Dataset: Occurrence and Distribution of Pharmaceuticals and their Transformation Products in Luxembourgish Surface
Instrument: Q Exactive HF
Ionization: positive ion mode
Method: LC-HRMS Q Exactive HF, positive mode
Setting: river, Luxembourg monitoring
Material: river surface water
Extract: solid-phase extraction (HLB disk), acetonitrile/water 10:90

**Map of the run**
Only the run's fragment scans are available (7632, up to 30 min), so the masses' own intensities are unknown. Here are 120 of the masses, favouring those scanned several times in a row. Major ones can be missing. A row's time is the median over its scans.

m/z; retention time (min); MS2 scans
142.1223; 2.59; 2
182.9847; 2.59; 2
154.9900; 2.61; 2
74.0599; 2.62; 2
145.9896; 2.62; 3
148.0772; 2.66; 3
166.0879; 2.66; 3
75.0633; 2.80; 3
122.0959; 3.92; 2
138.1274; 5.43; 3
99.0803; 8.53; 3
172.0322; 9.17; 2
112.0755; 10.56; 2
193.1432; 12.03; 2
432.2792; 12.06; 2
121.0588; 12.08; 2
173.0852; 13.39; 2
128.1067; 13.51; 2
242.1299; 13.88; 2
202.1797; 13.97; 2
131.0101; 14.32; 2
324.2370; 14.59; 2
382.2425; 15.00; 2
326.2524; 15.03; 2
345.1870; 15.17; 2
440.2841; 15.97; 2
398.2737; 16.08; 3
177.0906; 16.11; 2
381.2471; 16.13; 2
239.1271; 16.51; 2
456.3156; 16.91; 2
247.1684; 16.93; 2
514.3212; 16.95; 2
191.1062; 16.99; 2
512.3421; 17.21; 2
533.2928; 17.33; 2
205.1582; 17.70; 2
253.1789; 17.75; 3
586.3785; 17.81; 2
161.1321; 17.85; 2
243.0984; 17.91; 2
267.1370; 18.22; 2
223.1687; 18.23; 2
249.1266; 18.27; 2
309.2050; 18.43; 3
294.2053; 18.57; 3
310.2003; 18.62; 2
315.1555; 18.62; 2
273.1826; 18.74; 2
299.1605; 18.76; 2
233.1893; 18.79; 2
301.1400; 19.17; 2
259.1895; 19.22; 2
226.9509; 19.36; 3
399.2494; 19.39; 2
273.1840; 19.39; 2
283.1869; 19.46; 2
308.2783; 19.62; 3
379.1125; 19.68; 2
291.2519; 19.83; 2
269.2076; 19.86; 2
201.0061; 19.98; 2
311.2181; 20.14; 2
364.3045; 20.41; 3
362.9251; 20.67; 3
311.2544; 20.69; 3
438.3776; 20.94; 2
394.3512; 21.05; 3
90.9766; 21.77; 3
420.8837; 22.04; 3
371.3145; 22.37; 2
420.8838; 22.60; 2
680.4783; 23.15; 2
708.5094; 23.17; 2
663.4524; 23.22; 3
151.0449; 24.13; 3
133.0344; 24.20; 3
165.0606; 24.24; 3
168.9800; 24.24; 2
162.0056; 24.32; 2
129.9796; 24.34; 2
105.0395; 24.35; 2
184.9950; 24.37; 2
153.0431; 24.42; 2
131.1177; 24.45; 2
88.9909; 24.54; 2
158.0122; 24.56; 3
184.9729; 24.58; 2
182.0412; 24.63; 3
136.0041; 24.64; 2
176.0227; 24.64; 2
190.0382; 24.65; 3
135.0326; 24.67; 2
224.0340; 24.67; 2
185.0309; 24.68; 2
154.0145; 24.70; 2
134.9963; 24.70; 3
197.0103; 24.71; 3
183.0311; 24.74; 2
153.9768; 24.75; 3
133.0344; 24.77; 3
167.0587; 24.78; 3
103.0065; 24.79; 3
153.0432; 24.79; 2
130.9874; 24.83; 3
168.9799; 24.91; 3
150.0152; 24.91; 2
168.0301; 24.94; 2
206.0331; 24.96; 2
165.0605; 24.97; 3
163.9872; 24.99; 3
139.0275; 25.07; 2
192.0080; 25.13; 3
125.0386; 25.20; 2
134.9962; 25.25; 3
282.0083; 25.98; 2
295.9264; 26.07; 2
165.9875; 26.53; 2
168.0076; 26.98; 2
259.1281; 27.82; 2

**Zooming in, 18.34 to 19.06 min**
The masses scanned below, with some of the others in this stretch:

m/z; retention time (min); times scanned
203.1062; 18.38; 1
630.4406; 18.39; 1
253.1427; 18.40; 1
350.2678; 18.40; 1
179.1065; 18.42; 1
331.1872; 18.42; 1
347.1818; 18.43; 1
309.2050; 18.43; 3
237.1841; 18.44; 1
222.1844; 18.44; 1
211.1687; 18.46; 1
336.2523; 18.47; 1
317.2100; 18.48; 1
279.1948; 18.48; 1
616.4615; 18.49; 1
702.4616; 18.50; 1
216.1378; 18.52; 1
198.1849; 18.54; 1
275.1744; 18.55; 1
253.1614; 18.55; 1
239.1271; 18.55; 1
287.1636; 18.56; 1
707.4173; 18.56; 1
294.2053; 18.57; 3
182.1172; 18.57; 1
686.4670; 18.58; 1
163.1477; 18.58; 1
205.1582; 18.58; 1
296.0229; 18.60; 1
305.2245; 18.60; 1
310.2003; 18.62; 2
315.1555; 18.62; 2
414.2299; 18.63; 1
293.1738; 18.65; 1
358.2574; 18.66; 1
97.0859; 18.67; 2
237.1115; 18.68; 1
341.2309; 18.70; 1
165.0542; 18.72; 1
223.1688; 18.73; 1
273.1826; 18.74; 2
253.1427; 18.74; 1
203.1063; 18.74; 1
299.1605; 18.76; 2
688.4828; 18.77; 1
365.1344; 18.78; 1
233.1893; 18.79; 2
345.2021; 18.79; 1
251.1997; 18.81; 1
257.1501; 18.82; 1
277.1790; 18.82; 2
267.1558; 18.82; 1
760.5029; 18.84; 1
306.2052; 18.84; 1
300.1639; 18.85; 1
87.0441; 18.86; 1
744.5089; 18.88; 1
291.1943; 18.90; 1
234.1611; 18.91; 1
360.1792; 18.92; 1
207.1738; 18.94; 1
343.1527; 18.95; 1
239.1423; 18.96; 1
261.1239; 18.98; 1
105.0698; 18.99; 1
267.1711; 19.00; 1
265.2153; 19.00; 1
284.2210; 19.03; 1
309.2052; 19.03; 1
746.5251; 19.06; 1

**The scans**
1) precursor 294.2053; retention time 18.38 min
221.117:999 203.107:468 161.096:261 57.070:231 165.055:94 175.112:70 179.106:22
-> The ion is C17H28NO3+. Class: Benzene and substituted derivatives.
Annotated peaks:
57.070 C4H9+
161.096 C11H13O+
165.055 C9H9O3+
175.112 C12H15O+
221.117 C13H17O3+ (C4H11N lost)

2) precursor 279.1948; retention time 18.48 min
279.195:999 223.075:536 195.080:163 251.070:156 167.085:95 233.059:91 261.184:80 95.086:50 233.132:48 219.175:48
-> The ion is C17H27O3+.

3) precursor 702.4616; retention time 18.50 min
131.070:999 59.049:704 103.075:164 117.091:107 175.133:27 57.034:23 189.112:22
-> Likely formula C33H64O14 ([M+NH4]+, ion C33H68NO14+). Class: Carboxylic acids and derivatives.
Annotated peaks:
59.049 C3H7O+
103.075 C5H11O2+
117.091 C6H13O2+
131.070 C6H11O3+

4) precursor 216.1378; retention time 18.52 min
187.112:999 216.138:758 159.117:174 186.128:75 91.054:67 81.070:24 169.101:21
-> The ion is C14H18NO+.
Annotated peaks:
91.054 C7H7+
159.117 C12H15+ (C2H3NO lost)
186.128 C13H16N+ (CH2O lost)
187.112 C13H15O+ (CH3N lost)
216.138 C14H18NO+ (precursor)

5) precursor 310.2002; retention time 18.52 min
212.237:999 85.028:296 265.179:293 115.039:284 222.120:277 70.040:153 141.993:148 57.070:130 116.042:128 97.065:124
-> Ion formula probably C17H28NO4+.

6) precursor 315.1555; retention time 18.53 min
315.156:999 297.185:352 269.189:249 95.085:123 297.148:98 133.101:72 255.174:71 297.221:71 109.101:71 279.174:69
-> By mass alone: 133.101 C10H13+, 109.101 C8H13+, 95.085 C7H11+. No confident formula. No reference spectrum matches.

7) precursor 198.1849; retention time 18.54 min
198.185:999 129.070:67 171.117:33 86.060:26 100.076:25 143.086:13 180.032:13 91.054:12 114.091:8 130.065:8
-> Ion formula probably C12H24NO+.

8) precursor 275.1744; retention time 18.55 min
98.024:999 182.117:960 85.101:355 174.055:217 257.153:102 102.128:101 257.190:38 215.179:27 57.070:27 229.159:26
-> Likely formula C16H22N2O2 ([M+H]+, ion C16H23N2O2+). Class: Benzene and substituted derivatives.
Annotated peaks:
85.101 C6H13+
98.024 C4H4NO2+
102.128 C6H16N+
174.055 C10H8NO2+
182.117 C10H16NO2+ (C6H7N lost)

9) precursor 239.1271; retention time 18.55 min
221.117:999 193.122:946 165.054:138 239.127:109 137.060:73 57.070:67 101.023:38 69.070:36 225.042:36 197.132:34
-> Likely formula C13H18O4 ([M+H]+, ion C13H19O4+).
Annotated peaks:
57.070 C4H9+
137.060 C8H9O2+
165.054 C9H9O3+ (C4H10O lost)
193.122 C12H17O2+ (CH2O2 lost)
221.117 C13H17O3+ (H2O lost)
239.127 C13H19O4+ (precursor)

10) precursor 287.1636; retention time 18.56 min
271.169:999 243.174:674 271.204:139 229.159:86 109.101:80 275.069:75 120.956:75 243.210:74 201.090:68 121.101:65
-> Ion formula probably C18H23O3+.

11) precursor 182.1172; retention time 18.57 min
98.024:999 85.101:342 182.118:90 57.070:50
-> Likely formula C10H15NO2 ([M+H]+, ion C10H16NO2+).
Chance of each structure for C10H15NO2 [M+H]+:
4-methylpentyl 2-cyanoprop-2-enoate, C=C(C#N)C(=O)OCCCC(C)C (9%)
1-(3-methylpentan-2-yl)pyrrole-2,5-dione, CCC(C)C(C)N1C(=O)C=CC1=O (4%)
1-(3,3-dimethylbutan-2-yl)pyrrole-2,5-dione, CC(N1C(=O)C=CC1=O)C(C)(C)C (3%)
other (84%)
Annotated peaks:
57.070 C4H9+
85.101 C6H13+ (C4H3NO2 lost)
98.024 C4H4NO2+ (C6H12 lost)
182.118 C10H16NO2+ (precursor)

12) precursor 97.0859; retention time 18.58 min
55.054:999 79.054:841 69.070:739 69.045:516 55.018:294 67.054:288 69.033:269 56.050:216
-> No confident formula. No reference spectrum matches.

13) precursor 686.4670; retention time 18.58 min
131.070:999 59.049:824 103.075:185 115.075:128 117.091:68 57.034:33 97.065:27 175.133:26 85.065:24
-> Likely formula C33H64O13 ([M+NH4]+, ion C33H68NO13+).
Annotated peaks:
59.049 C3H7O+
103.075 C5H11O2+
115.075 C6H11O2+
117.091 C6H13O2+
131.070 C6H11O3+

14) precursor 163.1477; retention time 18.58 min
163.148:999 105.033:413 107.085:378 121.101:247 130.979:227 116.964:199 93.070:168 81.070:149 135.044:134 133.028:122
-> The ion is C12H19+. This scan alone may not settle the call.

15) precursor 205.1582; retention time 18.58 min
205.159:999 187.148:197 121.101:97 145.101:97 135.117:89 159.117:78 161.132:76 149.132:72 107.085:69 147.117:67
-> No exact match. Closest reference: b-Caryophyllene oxide, C=C1CCC2OC2(C)CCC2C1CC2(C)C ([M+H]+ 221.1900), shifted by -16.0313 (-CH4). 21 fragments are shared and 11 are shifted. Formula C14H20O, [M+H]+. The scaffold is a hypothesis.
Annotated peaks:
107.085 C8H11+ (C6H10O lost)
121.101 C9H13+ (C5H8O lost)
135.117 C10H15+ (C4H6O lost)
145.101 C11H13+ (C3H8O lost)
147.117 C11H15+ (C3H6O lost)
149.132 C11H17+ (C3H4O lost)
159.117 C12H15+ (C2H6O lost)
161.132 C12H17+ (C2H4O lost)
187.148 C14H19+ (H2O lost)
205.159 C14H21O+ (precursor)

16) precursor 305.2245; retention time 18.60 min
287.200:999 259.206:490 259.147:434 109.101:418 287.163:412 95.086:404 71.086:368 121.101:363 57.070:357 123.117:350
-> By mass alone: 123.117 C9H15+, 121.101 C9H13+, 109.101 C8H13+, 95.086 C7H11+, 71.086 C5H11+, 57.070 C4H9+. No confident formula. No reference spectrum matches.

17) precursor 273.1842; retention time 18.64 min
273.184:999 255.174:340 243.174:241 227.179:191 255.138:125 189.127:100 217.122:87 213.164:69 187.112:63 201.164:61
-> The ion is C18H25O2+.
Annotated peaks:
187.112 C13H15O+ (C5H10O lost)
189.127 C13H17O+ (C5H8O lost)
201.164 C15H21+ (C3H4O2 lost)
213.164 C16H21+ (C2H4O2 lost)
217.122 C14H17O2+ (C4H8 lost)
227.179 C17H23+ (CH2O2 lost)
243.174 C17H23O+ (CH2O lost)
255.174 C18H23O+ (H2O lost)
273.184 C18H25O2+ (precursor)

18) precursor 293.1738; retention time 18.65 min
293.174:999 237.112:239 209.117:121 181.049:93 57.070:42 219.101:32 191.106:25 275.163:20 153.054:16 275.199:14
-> Likely formula C17H24O4 ([M+H]+, ion C17H25O4+).
Annotated peaks:
57.070 C4H9+
153.054 C8H9O3+
181.049 C9H9O4+
191.106 C12H15O2+
209.117 C12H17O3+ (C5H8O lost)
219.101 C13H15O3+ (C4H10O lost)
237.112 C13H17O4+ (C4H8 lost)
275.163 C17H23O3+ (H2O lost)
293.174 C17H25O4+ (precursor)

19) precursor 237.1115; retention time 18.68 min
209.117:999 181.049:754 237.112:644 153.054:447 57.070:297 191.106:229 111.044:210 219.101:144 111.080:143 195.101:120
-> The ion is C13H17O4+.
Annotated peaks:
57.070 C4H9+
111.044 C6H7O2+
111.080 C7H11O+
153.054 C8H9O3+ (C5H8O lost)
181.049 C9H9O4+ (C4H8 lost)
191.106 C12H15O2+ (CH2O2 lost)
195.101 C11H15O3+ (C2H2O lost)
209.117 C12H17O3+ (CO lost)
219.101 C13H15O3+ (H2O lost)
237.112 C13H17O4+ (precursor)

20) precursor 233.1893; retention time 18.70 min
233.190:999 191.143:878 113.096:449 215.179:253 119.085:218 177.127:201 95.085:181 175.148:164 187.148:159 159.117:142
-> The ion is C16H25O+.
Annotated peaks:
95.085 C7H11+
113.096 C7H13O+
119.085 C9H11+
159.117 C12H15+ (C4H10O lost)
175.148 C13H19+ (C3H6O lost)
177.127 C12H17O+ (C4H8 lost)
187.148 C14H19+ (C2H6O lost)
191.143 C13H19O+ (C3H6 lost)
215.179 C16H23+ (H2O lost)
233.190 C16H25O+ (precursor)

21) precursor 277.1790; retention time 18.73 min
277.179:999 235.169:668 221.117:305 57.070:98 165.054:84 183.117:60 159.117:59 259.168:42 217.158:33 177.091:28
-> The ion is C17H25O3+.
Annotated peaks:
57.070 C4H9+
159.117 C12H15+
165.054 C9H9O3+
177.091 C11H13O2+
183.117 C14H15+
217.158 C15H21O+ (C2H4O2 lost)
221.117 C13H17O3+ (C4H8 lost)
235.169 C15H23O2+ (C2H2O lost)
259.168 C17H23O2+ (H2O lost)
277.179 C17H25O3+ (precursor)

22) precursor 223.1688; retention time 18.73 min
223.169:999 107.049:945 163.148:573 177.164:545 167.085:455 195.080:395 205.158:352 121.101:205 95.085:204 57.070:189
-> Likely formula C14H22O2 ([M+H]+, ion C14H23O2+).
Annotated peaks:
57.070 C4H9+
95.085 C7H11+
107.049 C7H7O+
121.101 C9H13+
163.148 C12H19+ (C2H4O2 lost)
177.164 C13H21+ (CH2O2 lost)
205.158 C14H21O+ (H2O lost)
223.169 C14H23O2+ (precursor)

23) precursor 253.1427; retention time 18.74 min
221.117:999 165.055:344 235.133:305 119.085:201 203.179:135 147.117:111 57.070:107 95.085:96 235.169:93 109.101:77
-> Likely formula C14H20O4 ([M+H]+, ion C14H21O4+).
Annotated peaks:
57.070 C4H9+
95.085 C7H11+
109.101 C8H13+
119.085 C9H11+
147.117 C11H15+
165.055 C9H9O3+ (C5H12O lost)
221.117 C13H17O3+ (CH4O lost)
235.133 C14H19O3+ (H2O lost)

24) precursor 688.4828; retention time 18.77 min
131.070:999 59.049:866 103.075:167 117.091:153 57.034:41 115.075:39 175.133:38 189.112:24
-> Likely formula C33H66O13 ([M+NH4]+, ion C33H70NO13+). Class: Organooxygen compounds.
Chance of each structure for C33H66O13 [M+NH4]+:
CC(O)COC(C)COC(C)COC(C)COC(C)COC(C)COC(C)COC(C)COC(C)COC(C)COC(C)C(=O)O (in silico) (10%)
CC(O)COC(C)COC(C)COC(C)COC(C)COC(C)COC(C)COC(C)COC(C)COC(C)COCCC(=O)O (8%)
other (82%)
Annotated peaks:
57.034 C3H5O+
59.049 C3H7O+
103.075 C5H11O2+
117.091 C6H13O2+
131.070 C6H11O3+

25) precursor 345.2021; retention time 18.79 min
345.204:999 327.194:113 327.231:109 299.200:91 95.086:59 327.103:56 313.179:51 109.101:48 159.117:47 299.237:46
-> Ion formula probably C19H30NaO4+. This spectrum alone may not be enough to confirm it.
Annotated peaks:
95.086 C7H11+
109.101 C8H13+
159.117 C12H15+
299.200 C18H28NaO2+ (CH2O2 lost)
327.194 C19H28NaO3+ (H2O lost)
345.204 C19H30NaO4+ (precursor)

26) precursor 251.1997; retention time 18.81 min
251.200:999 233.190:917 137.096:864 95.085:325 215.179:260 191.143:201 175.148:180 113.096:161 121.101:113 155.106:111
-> The ion is C16H27O2+.
Annotated peaks:
95.085 C7H11+
113.096 C7H13O+
121.101 C9H13+
137.096 C9H13O+
155.106 C9H15O2+ (C7H12 lost)
175.148 C13H19+ (C3H8O2 lost)
191.143 C13H19O+ (C3H8O lost)
215.179 C16H23+ (2 H2O lost)
233.190 C16H25O+ (H2O lost)
251.200 C16H27O2+ (precursor)

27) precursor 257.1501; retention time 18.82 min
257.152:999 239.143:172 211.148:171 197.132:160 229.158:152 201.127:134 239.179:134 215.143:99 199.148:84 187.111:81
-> No confident formula. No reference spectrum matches.

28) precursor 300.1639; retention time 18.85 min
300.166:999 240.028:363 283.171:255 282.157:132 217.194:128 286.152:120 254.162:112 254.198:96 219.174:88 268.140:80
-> No confident formula. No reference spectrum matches.

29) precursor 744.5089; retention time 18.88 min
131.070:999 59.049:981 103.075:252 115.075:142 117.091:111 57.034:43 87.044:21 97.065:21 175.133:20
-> Likely formula C36H70O14 ([M+NH4]+, ion C36H74NO14+).
Annotated peaks:
57.034 C3H5O+
59.049 C3H7O+
103.075 C5H11O2+
115.075 C6H11O2+
117.091 C6H13O2+
131.070 C6H11O3+

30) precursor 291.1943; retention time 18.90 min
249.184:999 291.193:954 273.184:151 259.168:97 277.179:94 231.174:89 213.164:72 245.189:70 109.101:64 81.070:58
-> The ion is C18H27O3+.
Annotated peaks:
81.070 C6H9+
109.101 C8H13+
213.164 C16H21+ (C2H6O3 lost)
231.174 C16H23O+ (C2H4O2 lost)
245.189 C17H25O+ (CH2O2 lost)
249.184 C16H25O2+ (C2H2O lost)
259.168 C17H23O2+ (CH4O lost)
273.184 C18H25O2+ (H2O lost)
277.179 C17H25O3+ (CH2 lost)
291.193 C18H27O3+ (precursor)

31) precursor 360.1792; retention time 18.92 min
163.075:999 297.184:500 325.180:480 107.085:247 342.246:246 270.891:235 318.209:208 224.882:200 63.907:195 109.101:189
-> Ion formula probably C20H26NO5+. This scan alone may not settle the call.

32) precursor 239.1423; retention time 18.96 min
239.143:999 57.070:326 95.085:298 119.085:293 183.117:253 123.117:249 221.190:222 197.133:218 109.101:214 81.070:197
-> Ion formula probably C17H19O+.
Annotated peaks:
57.070 C4H9+
81.070 C6H9+
95.085 C7H11+
109.101 C8H13+
119.085 C9H11+
123.117 C9H15+
183.117 C14H15+ (C3H4O lost)
197.133 C15H17+ (C2H2O lost)
239.143 C17H19O+ (precursor)

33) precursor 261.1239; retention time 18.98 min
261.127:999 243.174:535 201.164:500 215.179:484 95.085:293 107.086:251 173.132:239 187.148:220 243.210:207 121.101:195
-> By mass alone: 173.132 C13H17+, 121.101 C9H13+, 107.086 C8H11+, 95.085 C7H11+. No confident formula. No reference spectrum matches.

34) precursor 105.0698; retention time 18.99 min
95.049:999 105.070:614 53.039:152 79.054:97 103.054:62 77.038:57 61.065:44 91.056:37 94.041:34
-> The ion is C8H9+.

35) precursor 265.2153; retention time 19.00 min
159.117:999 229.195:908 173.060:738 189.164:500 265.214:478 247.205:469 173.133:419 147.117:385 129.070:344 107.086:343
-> The ion is C17H29O2+.
Annotated peaks:
107.086 C8H11+
129.070 C10H9+
147.117 C11H15+
189.164 C14H21+ (C3H8O2 lost)
229.195 C17H25+ (2 H2O lost)
247.205 C17H27O+ (H2O lost)
265.214 C17H29O2+ (precursor)

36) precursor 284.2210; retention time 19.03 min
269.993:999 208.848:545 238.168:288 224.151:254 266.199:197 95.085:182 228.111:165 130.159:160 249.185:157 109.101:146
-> Neutral losses: H2O + NH3 to 249.185. By mass alone: 130.159 C8H20N+, 109.101 C8H13+, 95.085 C7H11+. No confident formula. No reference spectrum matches.

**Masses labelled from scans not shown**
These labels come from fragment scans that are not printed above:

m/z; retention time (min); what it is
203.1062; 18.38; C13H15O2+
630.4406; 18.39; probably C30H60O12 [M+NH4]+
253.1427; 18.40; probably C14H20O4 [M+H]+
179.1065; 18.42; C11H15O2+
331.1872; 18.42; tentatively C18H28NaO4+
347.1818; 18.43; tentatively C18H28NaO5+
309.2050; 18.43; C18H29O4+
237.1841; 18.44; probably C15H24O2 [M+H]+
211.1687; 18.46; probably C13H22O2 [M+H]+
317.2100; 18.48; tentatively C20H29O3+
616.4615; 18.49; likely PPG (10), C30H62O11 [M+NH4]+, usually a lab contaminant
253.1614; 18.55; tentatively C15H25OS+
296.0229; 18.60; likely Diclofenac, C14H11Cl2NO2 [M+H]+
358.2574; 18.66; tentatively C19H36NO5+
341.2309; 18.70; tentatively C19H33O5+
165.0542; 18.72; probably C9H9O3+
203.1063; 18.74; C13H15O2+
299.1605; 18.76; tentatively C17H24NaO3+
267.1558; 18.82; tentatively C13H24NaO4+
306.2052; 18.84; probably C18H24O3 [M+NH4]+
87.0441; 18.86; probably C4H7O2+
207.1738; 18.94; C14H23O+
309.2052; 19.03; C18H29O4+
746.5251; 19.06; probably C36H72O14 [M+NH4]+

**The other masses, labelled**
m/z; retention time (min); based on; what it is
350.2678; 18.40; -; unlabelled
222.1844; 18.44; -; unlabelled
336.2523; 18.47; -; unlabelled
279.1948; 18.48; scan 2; probably C17H27O3+
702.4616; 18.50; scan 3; probably C33H64O14 [M+NH4]+
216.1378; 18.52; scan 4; C14H18NO+
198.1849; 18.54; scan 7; tentatively C12H24NO+
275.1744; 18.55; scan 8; probably C16H22N2O2 [M+H]+
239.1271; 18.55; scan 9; probably C13H18O4 [M+H]+
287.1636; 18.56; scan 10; tentatively C18H23O3+
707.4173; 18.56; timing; probably [M+Na]+ of the molecule that gives 702.4616 (C33H64O14)
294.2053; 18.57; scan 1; C17H28NO3+
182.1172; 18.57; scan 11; probably C10H15NO2 [M+H]+
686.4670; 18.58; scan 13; probably C33H64O13 [M+NH4]+
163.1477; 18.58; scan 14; probably C12H19+
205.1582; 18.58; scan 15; probably C14H20O [M+H]+
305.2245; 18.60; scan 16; unlabelled
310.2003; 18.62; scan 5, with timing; probably [M+NH4]+ of the molecule that gives 293.1738 (C17H24O4)
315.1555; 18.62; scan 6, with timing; probably [M+Na]+ of the molecule that gives 293.1738 (C17H24O4)
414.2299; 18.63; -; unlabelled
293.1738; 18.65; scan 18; probably C17H24O4 [M+H]+
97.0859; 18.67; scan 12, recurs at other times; unlabelled (perhaps background, or a peak's tail)
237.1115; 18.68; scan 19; C13H17O4+
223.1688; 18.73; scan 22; probably C14H22O2 [M+H]+
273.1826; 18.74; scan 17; C18H25O2+
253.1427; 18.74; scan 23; probably C14H20O4 [M+H]+
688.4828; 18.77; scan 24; probably C33H66O13 [M+NH4]+
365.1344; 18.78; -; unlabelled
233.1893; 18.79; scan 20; C16H25O+
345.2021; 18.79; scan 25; tentatively C19H30NaO4+
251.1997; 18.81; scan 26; C16H27O2+
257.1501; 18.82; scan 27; unlabelled
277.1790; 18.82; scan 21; C17H25O3+
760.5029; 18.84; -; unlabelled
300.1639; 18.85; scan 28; unlabelled
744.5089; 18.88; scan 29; probably C36H70O14 [M+NH4]+
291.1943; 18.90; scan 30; C18H27O3+
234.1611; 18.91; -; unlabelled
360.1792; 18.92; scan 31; tentatively C20H26NO5+
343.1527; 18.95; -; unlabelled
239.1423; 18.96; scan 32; tentatively C17H19O+
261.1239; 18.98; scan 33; unlabelled
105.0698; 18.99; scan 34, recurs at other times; probably C8H9+ (perhaps background, or a peak's tail)
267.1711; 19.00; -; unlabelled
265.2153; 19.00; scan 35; C17H29O2+
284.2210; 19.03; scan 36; unlabelled

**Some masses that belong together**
- At 18.50 min, 2 masses probably come from one molecule, C33H64O14: 702.4616 [M+NH4]+ and 707.4173 [M+Na]+.
- At 18.65 min, 3 masses probably come from one molecule, C17H24O4: 293.1738 [M+H]+, 315.1555 [M+Na]+ and 310.2003 [M+NH4]+.